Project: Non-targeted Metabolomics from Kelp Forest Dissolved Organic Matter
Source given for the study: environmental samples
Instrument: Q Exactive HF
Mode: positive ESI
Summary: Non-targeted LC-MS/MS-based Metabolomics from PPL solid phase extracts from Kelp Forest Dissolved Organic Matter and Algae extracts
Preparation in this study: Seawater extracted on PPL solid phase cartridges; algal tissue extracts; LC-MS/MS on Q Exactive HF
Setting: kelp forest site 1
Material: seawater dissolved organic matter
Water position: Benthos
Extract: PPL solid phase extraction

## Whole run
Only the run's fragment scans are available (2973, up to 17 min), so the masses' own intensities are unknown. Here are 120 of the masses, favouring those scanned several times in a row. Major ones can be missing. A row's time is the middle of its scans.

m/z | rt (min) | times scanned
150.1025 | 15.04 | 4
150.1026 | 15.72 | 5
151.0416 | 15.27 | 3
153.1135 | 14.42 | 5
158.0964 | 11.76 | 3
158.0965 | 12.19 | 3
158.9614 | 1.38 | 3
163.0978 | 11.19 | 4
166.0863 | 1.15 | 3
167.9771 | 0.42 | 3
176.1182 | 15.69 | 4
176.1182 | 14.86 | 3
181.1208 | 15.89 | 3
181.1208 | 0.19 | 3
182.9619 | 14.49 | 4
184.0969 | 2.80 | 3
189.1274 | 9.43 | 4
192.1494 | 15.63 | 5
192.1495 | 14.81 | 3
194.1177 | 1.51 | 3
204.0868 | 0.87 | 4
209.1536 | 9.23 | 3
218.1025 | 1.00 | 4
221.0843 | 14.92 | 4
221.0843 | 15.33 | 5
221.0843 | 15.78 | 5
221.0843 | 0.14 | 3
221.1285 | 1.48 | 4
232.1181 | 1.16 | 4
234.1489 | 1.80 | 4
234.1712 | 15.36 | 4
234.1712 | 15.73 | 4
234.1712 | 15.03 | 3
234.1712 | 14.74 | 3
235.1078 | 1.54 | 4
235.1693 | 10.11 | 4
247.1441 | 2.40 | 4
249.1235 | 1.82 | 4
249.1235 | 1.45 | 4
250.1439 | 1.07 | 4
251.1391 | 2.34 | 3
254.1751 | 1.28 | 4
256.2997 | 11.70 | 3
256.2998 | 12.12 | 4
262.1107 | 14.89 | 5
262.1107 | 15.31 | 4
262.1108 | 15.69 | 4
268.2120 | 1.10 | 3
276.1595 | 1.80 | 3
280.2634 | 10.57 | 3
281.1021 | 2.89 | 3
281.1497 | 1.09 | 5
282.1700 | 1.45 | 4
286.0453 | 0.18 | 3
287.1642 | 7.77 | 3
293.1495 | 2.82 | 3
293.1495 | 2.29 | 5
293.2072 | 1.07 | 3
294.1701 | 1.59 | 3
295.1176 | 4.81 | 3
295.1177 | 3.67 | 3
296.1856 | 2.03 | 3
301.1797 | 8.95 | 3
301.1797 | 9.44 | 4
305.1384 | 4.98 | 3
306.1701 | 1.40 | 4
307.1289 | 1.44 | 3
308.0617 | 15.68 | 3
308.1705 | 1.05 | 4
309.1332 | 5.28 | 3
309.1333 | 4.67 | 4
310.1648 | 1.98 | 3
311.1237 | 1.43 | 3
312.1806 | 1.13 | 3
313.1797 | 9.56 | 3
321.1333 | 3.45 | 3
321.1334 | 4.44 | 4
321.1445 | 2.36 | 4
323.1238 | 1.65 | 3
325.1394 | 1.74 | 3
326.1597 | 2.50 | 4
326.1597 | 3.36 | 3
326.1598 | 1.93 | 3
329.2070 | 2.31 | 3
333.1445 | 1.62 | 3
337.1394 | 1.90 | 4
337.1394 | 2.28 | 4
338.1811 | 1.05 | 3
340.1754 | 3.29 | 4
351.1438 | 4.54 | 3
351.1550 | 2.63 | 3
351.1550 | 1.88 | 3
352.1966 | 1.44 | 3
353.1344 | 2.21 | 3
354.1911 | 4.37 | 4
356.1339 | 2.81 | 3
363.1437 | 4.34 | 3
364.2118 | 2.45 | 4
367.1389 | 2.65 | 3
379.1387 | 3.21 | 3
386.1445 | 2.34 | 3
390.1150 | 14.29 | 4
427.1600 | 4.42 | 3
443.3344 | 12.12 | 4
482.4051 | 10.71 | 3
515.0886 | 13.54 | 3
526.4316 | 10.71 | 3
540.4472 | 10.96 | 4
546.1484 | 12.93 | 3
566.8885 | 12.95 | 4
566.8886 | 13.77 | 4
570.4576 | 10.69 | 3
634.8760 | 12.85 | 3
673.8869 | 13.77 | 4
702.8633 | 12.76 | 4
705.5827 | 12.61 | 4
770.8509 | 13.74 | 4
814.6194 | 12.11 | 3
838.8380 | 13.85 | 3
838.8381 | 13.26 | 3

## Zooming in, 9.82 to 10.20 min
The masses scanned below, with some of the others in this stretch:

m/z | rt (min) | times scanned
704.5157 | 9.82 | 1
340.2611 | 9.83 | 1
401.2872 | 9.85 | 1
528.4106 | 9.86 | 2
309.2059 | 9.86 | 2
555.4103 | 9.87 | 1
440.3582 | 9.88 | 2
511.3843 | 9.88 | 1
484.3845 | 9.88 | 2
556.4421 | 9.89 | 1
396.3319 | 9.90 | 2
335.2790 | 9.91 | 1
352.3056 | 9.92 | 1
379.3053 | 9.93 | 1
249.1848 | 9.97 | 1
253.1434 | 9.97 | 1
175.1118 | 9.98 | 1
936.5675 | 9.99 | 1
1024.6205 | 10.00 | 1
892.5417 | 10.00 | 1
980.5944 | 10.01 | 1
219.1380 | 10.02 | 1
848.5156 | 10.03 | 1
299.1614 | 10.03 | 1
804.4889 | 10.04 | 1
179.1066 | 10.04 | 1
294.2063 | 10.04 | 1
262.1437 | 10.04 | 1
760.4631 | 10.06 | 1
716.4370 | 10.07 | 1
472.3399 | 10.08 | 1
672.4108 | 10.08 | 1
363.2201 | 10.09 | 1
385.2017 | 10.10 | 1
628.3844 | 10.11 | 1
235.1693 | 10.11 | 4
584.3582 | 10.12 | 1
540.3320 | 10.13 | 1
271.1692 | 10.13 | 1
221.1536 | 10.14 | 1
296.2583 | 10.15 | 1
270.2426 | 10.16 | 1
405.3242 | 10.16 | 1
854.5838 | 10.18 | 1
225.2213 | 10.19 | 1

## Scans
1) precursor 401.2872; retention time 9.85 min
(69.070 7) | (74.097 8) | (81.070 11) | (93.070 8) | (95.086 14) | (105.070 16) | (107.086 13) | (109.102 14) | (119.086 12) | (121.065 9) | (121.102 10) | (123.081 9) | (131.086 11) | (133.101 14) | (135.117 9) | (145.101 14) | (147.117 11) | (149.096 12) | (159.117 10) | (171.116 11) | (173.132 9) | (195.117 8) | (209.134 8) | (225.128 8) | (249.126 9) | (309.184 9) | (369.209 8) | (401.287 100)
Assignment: C20H42NaO6+; most likely C20H42O6 as [M+Na]+. No structure assigned. This ion alone may not settle the call.
Peaks:
  401.287 = C20H42NaO6+ precursor
  173.132 = C13H17+
  171.116 = C13H15+
  159.117 = C12H15+
  149.096 = C10H13O+
  147.117 = C11H15+
  145.101 = C11H13+
  135.117 = C10H15+
  133.101 = C10H13+
  131.086 = C10H11+
  123.081 = C8H11O+
  121.102 = C9H13+
  121.065 = C8H9O+
  119.086 = C9H11+
  109.102 = C8H13+
  107.086 = C8H11+
  105.070 = C8H9+
  95.086 = C7H11+
  93.070 = C7H9+
  81.070 = C6H9+
  69.070 = C5H9+

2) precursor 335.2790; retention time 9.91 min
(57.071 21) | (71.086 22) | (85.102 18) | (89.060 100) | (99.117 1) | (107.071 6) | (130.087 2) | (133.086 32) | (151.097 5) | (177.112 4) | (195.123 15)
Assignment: Tentatively 2-[2-[2-(2-decoxyethoxy)ethoxy]ethoxy]ethanol, CCCCCCCCCCOCCOCCOCCOCCO or a related isomer (C18H38O5, [M+H]+). Likely class: Organooxygen compounds.
Peaks:
  195.123 = C8H19O5+
  151.097 = C6H15O4+
  107.071 = C4H11O3+
  85.102 = C6H13+
  71.086 = C5H11+
  57.071 = C4H9+

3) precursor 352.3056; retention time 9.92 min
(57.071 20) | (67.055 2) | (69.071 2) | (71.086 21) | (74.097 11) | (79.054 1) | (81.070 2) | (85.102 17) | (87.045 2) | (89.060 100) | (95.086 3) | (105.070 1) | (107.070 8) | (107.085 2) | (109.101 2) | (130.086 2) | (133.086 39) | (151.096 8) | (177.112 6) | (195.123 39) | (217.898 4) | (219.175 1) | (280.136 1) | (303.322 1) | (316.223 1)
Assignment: Comes out with scan 2, and the two masses fit one molecule, C18H38O5, as [M+H]+ there and [M+NH4]+ here. Tentatively 2-[2-[2-(2-decoxyethoxy)ethoxy]ethoxy]ethanol, CCCCCCCCCCOCCOCCOCCOCCO or a related isomer (C18H38O5, [M+NH4]+). Likely class: Organooxygen compounds.
Peaks:
  195.123 = C8H19O5+
  151.096 = C6H15O4+
  107.070 = C4H11O3+
  85.102 = C6H13+
  71.086 = C5H11+
  57.071 = C4H9+

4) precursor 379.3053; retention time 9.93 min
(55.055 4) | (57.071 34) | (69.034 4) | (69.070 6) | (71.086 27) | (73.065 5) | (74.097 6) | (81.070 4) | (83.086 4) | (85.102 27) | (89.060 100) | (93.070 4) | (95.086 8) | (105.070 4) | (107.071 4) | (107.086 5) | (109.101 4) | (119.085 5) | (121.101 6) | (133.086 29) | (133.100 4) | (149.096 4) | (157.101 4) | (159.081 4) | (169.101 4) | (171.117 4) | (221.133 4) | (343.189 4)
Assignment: Elutes with scan 1, and the two masses fit one molecule, C20H42O6, as [M+Na]+ there and [M+H]+ here. Tentatively 2-[2-[2-[2-(2-decoxyethoxy)ethoxy]ethoxy]ethoxy]ethanol, CCCCCCCCCCOCCOCCOCCOCCOCCO or a related isomer (C20H42O6, [M+H]+). Likely class: Organooxygen compounds.
Peaks:
  157.101 = C12H13+
  133.086 = C6H13O3+
  121.101 = C9H13+
  119.085 = C9H11+
  109.101 = C8H13+
  107.086 = C8H11+
  105.070 = C8H9+
  95.086 = C7H11+
  89.060 = C4H9O2+
  85.102 = C6H13+
  83.086 = C6H11+
  81.070 = C6H9+
  73.065 = C4H9O+
  71.086 = C5H11+
  69.070 = C5H9+
  57.071 = C4H9+

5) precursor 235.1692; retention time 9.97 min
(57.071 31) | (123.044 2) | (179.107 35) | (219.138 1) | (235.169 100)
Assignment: [M+H]+ of C15H22O2, probably 3,5-Ditert-butyl-4-hydroxybenzaldehyde, CC(C)(C)c1cc(C=O)cc(C(C)(C)C)c1O.
Candidates for C15H22O2 [M+H]+, with the chance of each:
  88% 3,5-Ditert-butyl-4-hydroxybenzaldehyde, CC(C)(C)c1cc(C=O)cc(C(C)(C)C)c1O
  6% 3,5-Di-tert-butylsalicylaldehyde, CC(C)(C)c1cc(C=O)c(O)c(C(C)(C)C)c1
  6% something else
Peaks:
  235.169 = C15H23O2+ precursor
  179.107 = C11H15O2+
  123.044 = C7H7O2+
  57.071 = C4H9+

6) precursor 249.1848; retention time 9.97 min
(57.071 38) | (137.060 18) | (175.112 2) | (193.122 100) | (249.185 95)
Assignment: [M+H]+ of C16H24O2, probably 3',5'-Bis(tert-butyl)-4'-hydroxyacetophenone, CC(=O)c1cc(C(C)(C)C)c(O)c(C(C)(C)C)c1.
Candidates for C16H24O2 [M+H]+, with the chance of each:
  76% 3',5'-Bis(tert-butyl)-4'-hydroxyacetophenone, CC(=O)c1cc(C(C)(C)C)c(O)c(C(C)(C)C)c1
  3% 1-(3,5-ditert-butyl-2-hydroxyphenyl)ethanone, CC(=O)c1cc(C(C)(C)C)cc(C(C)(C)C)c1O
  3% 7-tert-butyl-2,2,8-trimethyl-3,4-dihydrochromen-6-ol, Cc1c2c(cc(O)c1C(C)(C)C)CCC(C)(C)O2
  18% something else
Peaks:
  249.185 = C16H25O2+ precursor
  193.122 = C12H17O2+
  137.060 = C8H9O2+
  57.071 = C4H9+

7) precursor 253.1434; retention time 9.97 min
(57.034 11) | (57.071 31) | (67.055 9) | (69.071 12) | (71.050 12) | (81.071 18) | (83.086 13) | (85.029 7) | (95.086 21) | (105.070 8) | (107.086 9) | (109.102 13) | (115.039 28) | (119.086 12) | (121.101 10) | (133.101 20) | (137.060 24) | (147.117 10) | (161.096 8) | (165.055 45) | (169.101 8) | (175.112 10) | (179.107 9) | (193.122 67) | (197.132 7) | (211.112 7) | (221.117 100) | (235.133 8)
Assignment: C14H21O4+; most likely C14H20O4 as [M+H]+. No structure assigned. This scan alone may not settle the call.
Peaks:
  235.133 = C14H19O3+
  221.117 = C13H17O3+
  193.122 = C12H17O2+
  179.107 = C11H15O2+
  175.112 = C12H15O+
  169.101 = C13H13+
  165.055 = C9H9O3+
  161.096 = C11H13O+
  147.117 = C11H15+
  137.060 = C8H9O2+
  133.101 = C10H13+
  121.101 = C9H13+
  119.086 = C9H11+
  115.039 = C5H7O3+
  109.102 = C8H13+
  107.086 = C8H11+
  105.070 = C8H9+
  95.086 = C7H11+
  85.029 = C4H5O2+
  83.086 = C6H11+
  81.071 = C6H9+
  71.050 = C4H7O+
  69.071 = C5H9+
  67.055 = C5H7+
  57.071 = C4H9+
  57.034 = C3H5O+

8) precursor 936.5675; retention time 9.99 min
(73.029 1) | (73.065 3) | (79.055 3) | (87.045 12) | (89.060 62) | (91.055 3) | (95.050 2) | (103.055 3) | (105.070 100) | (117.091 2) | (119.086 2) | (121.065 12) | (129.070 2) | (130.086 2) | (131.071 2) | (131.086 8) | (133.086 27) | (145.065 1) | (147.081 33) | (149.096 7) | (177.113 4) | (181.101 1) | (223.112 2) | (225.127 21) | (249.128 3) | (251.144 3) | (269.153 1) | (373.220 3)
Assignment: Best ion formula, uncertain: C50H82NO15+.
Peaks:
  225.127 = C16H17O+
  177.113 = C8H17O4+
  149.096 = C10H13O+
  147.081 = C10H11O+
  133.086 = C6H13O3+
  131.086 = C10H11+
  121.065 = C8H9O+
  105.070 = C8H9+
  89.060 = C4H9O2+
  87.045 = C4H7O2+

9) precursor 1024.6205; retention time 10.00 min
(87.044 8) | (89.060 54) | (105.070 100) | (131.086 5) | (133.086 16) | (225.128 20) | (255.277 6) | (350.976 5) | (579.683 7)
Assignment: By mass alone: 105.070 C8H9+, 89.060 C4H9O2+, 87.044 C4H7O2+. Possible markers: 89.060 (polyethylene glycol unit).

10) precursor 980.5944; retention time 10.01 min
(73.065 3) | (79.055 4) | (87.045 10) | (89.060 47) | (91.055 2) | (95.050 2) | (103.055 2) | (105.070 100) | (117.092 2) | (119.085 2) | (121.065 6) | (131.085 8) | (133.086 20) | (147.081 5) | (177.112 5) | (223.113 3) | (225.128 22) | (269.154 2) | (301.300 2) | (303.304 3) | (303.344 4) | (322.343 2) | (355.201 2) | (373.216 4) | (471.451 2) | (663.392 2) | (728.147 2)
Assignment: By mass alone: 133.086 C6H13O3+, 131.085 C10H11+, 121.065 C8H9O+, 105.070 C8H9+, 89.060 C4H9O2+, 87.045 C4H7O2+. Possible markers: 133.086 (polyethylene glycol unit), 89.060 (polyethylene glycol unit).

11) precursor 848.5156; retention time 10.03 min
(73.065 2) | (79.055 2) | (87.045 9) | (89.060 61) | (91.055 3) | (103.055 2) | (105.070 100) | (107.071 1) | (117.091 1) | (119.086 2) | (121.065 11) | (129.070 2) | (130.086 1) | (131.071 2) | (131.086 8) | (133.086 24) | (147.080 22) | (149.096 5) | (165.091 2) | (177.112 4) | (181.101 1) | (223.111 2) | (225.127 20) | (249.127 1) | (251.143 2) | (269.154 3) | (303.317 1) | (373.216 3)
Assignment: C46H74NO13+; most likely C46H70O13 as [M+NH4]+. No structure assigned.
Candidates for C46H70O13 [M+NH4]+, with the chance of each:
  11% CC(OCCOCCOCCOCCOCCOCCOCCOCCOCCOCCOCCOCCOc1ccc(C(C)c2ccccc2)cc1)c1ccccc1 (in silico)
  89% something else
Peaks:
  225.127 = C16H17O+
  149.096 = C10H13O+
  147.080 = C10H11O+
  131.086 = C10H11+
  121.065 = C8H9O+
  105.070 = C8H9+
  87.045 = C4H7O2+

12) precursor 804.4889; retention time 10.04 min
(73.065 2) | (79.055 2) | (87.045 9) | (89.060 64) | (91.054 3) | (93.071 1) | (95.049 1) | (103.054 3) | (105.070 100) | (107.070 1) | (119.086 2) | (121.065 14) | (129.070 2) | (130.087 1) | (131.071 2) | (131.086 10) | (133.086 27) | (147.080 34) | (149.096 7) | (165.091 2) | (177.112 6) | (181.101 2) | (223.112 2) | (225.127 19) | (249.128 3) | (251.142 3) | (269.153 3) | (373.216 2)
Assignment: C44H70NO12+; most likely C44H66O12 as [M+NH4]+. No structure assigned.
Peaks:
  225.127 = C16H17O+
  149.096 = C10H13O+
  147.080 = C10H11O+
  131.086 = C10H11+
  121.065 = C8H9O+
  105.070 = C8H9+
  87.045 = C4H7O2+

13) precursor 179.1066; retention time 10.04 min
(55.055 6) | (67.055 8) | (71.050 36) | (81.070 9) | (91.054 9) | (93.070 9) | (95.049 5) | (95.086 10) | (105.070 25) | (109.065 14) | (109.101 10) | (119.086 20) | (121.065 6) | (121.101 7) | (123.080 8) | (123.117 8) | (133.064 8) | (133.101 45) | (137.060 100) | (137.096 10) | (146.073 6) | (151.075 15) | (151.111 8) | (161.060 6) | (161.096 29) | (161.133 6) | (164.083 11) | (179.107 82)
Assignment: C11H15O2+; most likely C11H14O2 as [M+H]+. No structure assigned.
Peaks:
  179.107 = C11H15O2+ precursor
  164.083 = C10H12O2+•
  161.096 = C11H13O+
  151.075 = C9H11O2+
  137.096 = C9H13O+
  137.060 = C8H9O2+
  133.101 = C10H13+
  133.064 = C9H9O+
  123.117 = C9H15+
  123.080 = C8H11O+
  121.101 = C9H13+
  121.065 = C8H9O+
  119.086 = C9H11+
  109.101 = C8H13+
  109.065 = C7H9O+
  105.070 = C8H9+
  95.086 = C7H11+
  95.049 = C6H7O+
  93.070 = C7H9+
  91.054 = C7H7+
  81.070 = C6H9+
  71.050 = C4H7O+
  67.055 = C5H7+
  55.055 = C4H7+

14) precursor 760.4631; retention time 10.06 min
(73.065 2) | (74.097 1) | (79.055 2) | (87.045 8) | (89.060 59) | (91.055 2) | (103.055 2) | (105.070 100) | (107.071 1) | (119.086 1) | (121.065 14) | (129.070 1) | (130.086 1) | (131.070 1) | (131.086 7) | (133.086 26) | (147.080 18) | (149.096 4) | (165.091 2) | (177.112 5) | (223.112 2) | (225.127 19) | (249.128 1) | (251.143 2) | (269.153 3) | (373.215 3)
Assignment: By mass alone: 147.080 C10H11O+, 133.086 C6H13O3+, 131.086 C10H11+, 121.065 C8H9O+, 105.070 C8H9+, 89.060 C4H9O2+, 87.045 C4H7O2+. Possible markers: 133.086 (polyethylene glycol unit), 89.060 (polyethylene glycol unit).

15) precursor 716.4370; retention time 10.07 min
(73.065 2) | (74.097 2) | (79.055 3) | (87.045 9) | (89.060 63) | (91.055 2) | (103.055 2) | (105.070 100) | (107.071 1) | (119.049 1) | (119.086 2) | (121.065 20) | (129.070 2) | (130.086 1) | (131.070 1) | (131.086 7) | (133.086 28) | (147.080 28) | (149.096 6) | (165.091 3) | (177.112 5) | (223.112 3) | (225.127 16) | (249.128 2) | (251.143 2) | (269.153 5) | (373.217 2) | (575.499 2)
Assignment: Best ion formula, uncertain: C40H62NO10+.
Peaks:
  269.153 = C18H21O2+
  225.127 = C16H17O+
  149.096 = C10H13O+
  147.080 = C10H11O+
  131.086 = C10H11+
  121.065 = C8H9O+
  105.070 = C8H9+
  87.045 = C4H7O2+

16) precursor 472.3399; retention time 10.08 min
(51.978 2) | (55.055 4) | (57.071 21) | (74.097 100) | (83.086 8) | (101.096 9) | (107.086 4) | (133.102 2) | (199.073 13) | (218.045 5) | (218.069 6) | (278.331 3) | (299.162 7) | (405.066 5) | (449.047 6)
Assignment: Best ion formula, uncertain: C27H47NNaO4+. This ion alone may not settle the call.
Peaks:
  299.162 = C17H24NaO3+
  199.073 = C11H12NaO2+
  101.096 = C6H13O+
  83.086 = C6H11+
  74.097 = C4H12N+
  57.071 = C4H9+
  55.055 = C4H7+

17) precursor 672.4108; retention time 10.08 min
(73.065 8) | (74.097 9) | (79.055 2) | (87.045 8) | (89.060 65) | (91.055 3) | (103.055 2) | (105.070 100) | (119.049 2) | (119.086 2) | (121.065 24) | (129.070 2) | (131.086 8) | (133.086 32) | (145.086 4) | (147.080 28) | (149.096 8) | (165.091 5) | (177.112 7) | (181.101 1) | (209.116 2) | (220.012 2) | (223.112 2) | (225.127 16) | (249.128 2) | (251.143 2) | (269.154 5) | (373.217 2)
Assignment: By mass alone: 149.096 C10H13O+, 147.080 C10H11O+, 133.086 C6H13O3+, 131.086 C10H11+, 121.065 C8H9O+, 105.070 C8H9+, 89.060 C4H9O2+, 87.045 C4H7O2+, 74.097 C4H12N+, 73.065 C4H9O+. Possible markers: 133.086 (polyethylene glycol unit), 89.060 (polyethylene glycol unit).

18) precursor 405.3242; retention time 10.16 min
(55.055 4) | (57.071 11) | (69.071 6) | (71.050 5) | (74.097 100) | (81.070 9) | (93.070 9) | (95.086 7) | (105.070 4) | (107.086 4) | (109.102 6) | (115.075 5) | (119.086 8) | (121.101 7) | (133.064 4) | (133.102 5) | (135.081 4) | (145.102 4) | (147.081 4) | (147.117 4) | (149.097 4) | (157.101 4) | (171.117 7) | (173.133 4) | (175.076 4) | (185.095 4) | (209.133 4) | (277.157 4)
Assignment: By mass alone: 171.117 C13H15+, 133.102 C10H13+, 121.101 C9H13+, 119.086 C9H11+, 109.102 C8H13+, 95.086 C7H11+, 93.070 C7H9+, 81.070 C6H9+, 74.097 C4H12N+.

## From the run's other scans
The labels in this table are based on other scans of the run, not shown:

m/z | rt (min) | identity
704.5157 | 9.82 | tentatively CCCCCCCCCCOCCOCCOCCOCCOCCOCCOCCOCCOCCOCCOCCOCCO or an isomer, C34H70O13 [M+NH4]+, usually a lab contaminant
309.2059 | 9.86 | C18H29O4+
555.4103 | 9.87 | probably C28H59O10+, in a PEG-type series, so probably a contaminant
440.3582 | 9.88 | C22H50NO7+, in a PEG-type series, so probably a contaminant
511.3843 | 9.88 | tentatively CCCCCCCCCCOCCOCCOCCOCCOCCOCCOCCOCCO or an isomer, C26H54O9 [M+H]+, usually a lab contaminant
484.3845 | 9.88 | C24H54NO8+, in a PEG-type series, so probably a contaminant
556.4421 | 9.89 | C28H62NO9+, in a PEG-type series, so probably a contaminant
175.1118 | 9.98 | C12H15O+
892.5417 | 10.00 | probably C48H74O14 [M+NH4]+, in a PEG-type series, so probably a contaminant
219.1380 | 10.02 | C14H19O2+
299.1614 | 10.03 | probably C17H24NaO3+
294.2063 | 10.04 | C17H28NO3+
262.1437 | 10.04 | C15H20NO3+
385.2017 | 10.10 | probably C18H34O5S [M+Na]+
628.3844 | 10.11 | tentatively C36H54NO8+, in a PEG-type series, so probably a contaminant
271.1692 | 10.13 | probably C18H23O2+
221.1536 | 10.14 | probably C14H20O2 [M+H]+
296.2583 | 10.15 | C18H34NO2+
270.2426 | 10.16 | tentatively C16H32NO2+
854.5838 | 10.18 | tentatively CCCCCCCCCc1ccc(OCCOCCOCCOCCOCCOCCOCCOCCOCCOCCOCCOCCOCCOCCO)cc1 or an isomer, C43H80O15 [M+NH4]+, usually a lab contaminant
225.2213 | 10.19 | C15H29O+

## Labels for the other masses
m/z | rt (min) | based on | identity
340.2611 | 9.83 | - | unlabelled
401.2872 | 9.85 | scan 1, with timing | probably [M+Na]+ of the molecule that gives 379.3053 (C20H42O6), usually a lab contaminant
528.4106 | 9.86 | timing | probably [M+NH4]+ of the molecule that gives 511.3843 (tentatively CCCCCCCCCCOCCOCCOCCOCCOCCOCCOCCOCCO or an isomer), usually a lab contaminant
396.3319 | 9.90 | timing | probably [M+NH4]+ of the molecule that gives 379.3053 (C20H42O6), usually a lab contaminant
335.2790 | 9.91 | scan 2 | tentatively 2-[2-[2-(2-decoxyethoxy)ethoxy]ethoxy]ethanol or an isomer, C18H38O5 [M+H]+, usually a lab contaminant
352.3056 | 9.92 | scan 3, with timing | probably [M+NH4]+ of the molecule that gives 335.2790 (C18H38O5), usually a lab contaminant
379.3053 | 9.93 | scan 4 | tentatively 2-[2-[2-[2-(2-decoxyethoxy)ethoxy]ethoxy]ethoxy]ethanol or an isomer, C20H42O6 [M+H]+, usually a lab contaminant
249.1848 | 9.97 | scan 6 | likely 3',5'-Bis(tert-butyl)-4'-hydroxyacetophenone, C16H24O2 [M+H]+, usually a lab contaminant
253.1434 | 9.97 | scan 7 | probably C14H20O4 [M+H]+
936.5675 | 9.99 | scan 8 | tentatively C50H82NO15+, in a PEG-type series, so probably a contaminant
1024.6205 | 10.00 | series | probably a PEG-type polymer or detergent, one of a series 44.026 Da apart in neutral mass
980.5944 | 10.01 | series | probably a PEG-type polymer or detergent, one of a series 44.026 Da apart in neutral mass
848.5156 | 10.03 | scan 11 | probably C46H70O13 [M+NH4]+, in a PEG-type series, so probably a contaminant
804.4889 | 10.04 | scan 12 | probably C44H66O12 [M+NH4]+, in a PEG-type series, so probably a contaminant
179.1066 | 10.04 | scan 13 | probably C11H14O2 [M+H]+
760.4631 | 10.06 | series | probably a PEG-type polymer or detergent, one of a series 44.026 Da apart in neutral mass
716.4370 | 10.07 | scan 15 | tentatively C40H62NO10+, in a PEG-type series, so probably a contaminant
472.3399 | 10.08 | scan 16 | tentatively C27H47NNaO4+
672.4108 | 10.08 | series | probably a PEG-type polymer or detergent, one of a series 44.026 Da apart in neutral mass
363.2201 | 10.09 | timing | probably [M+H]+ of the molecule that gives 385.2017 (C18H34O5S)
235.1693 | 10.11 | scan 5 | likely 3,5-Ditert-butyl-4-hydroxybenzaldehyde, C15H22O2 [M+H]+, usually a lab contaminant
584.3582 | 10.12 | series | probably a PEG-type polymer or detergent, one of a series 44.026 Da apart in neutral mass
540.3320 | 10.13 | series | probably a PEG-type polymer or detergent, one of a series 44.026 Da apart in neutral mass
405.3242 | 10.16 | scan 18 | unlabelled

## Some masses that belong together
- At 9.88 min, 2 masses probably come from one molecule, tentatively CCCCCCCCCCOCCOCCOCCOCCOCCOCCOCCOCCO or an isomer (C26H54O9), usually a lab contaminant: 511.3843 [M+H]+ and 528.4106 [M+NH4]+.
- At 9.91 min, 2 masses probably come from one molecule, tentatively 2-[2-[2-(2-decoxyethoxy)ethoxy]ethoxy]ethanol or an isomer (C18H38O5), usually a lab contaminant: 335.2790 [M+H]+ and 352.3056 [M+NH4]+.
- At 9.93 min, 3 masses probably come from one molecule, tentatively 2-[2-[2-[2-(2-decoxyethoxy)ethoxy]ethoxy]ethoxy]ethanol or an isomer (C20H42O6), usually a lab contaminant: 379.3053 [M+H]+, 401.2872 [M+Na]+ and 396.3319 [M+NH4]+.
- At 10.10 min, 2 masses probably come from one molecule, C18H34O5S: 385.2017 [M+Na]+ and 363.2201 [M+H]+.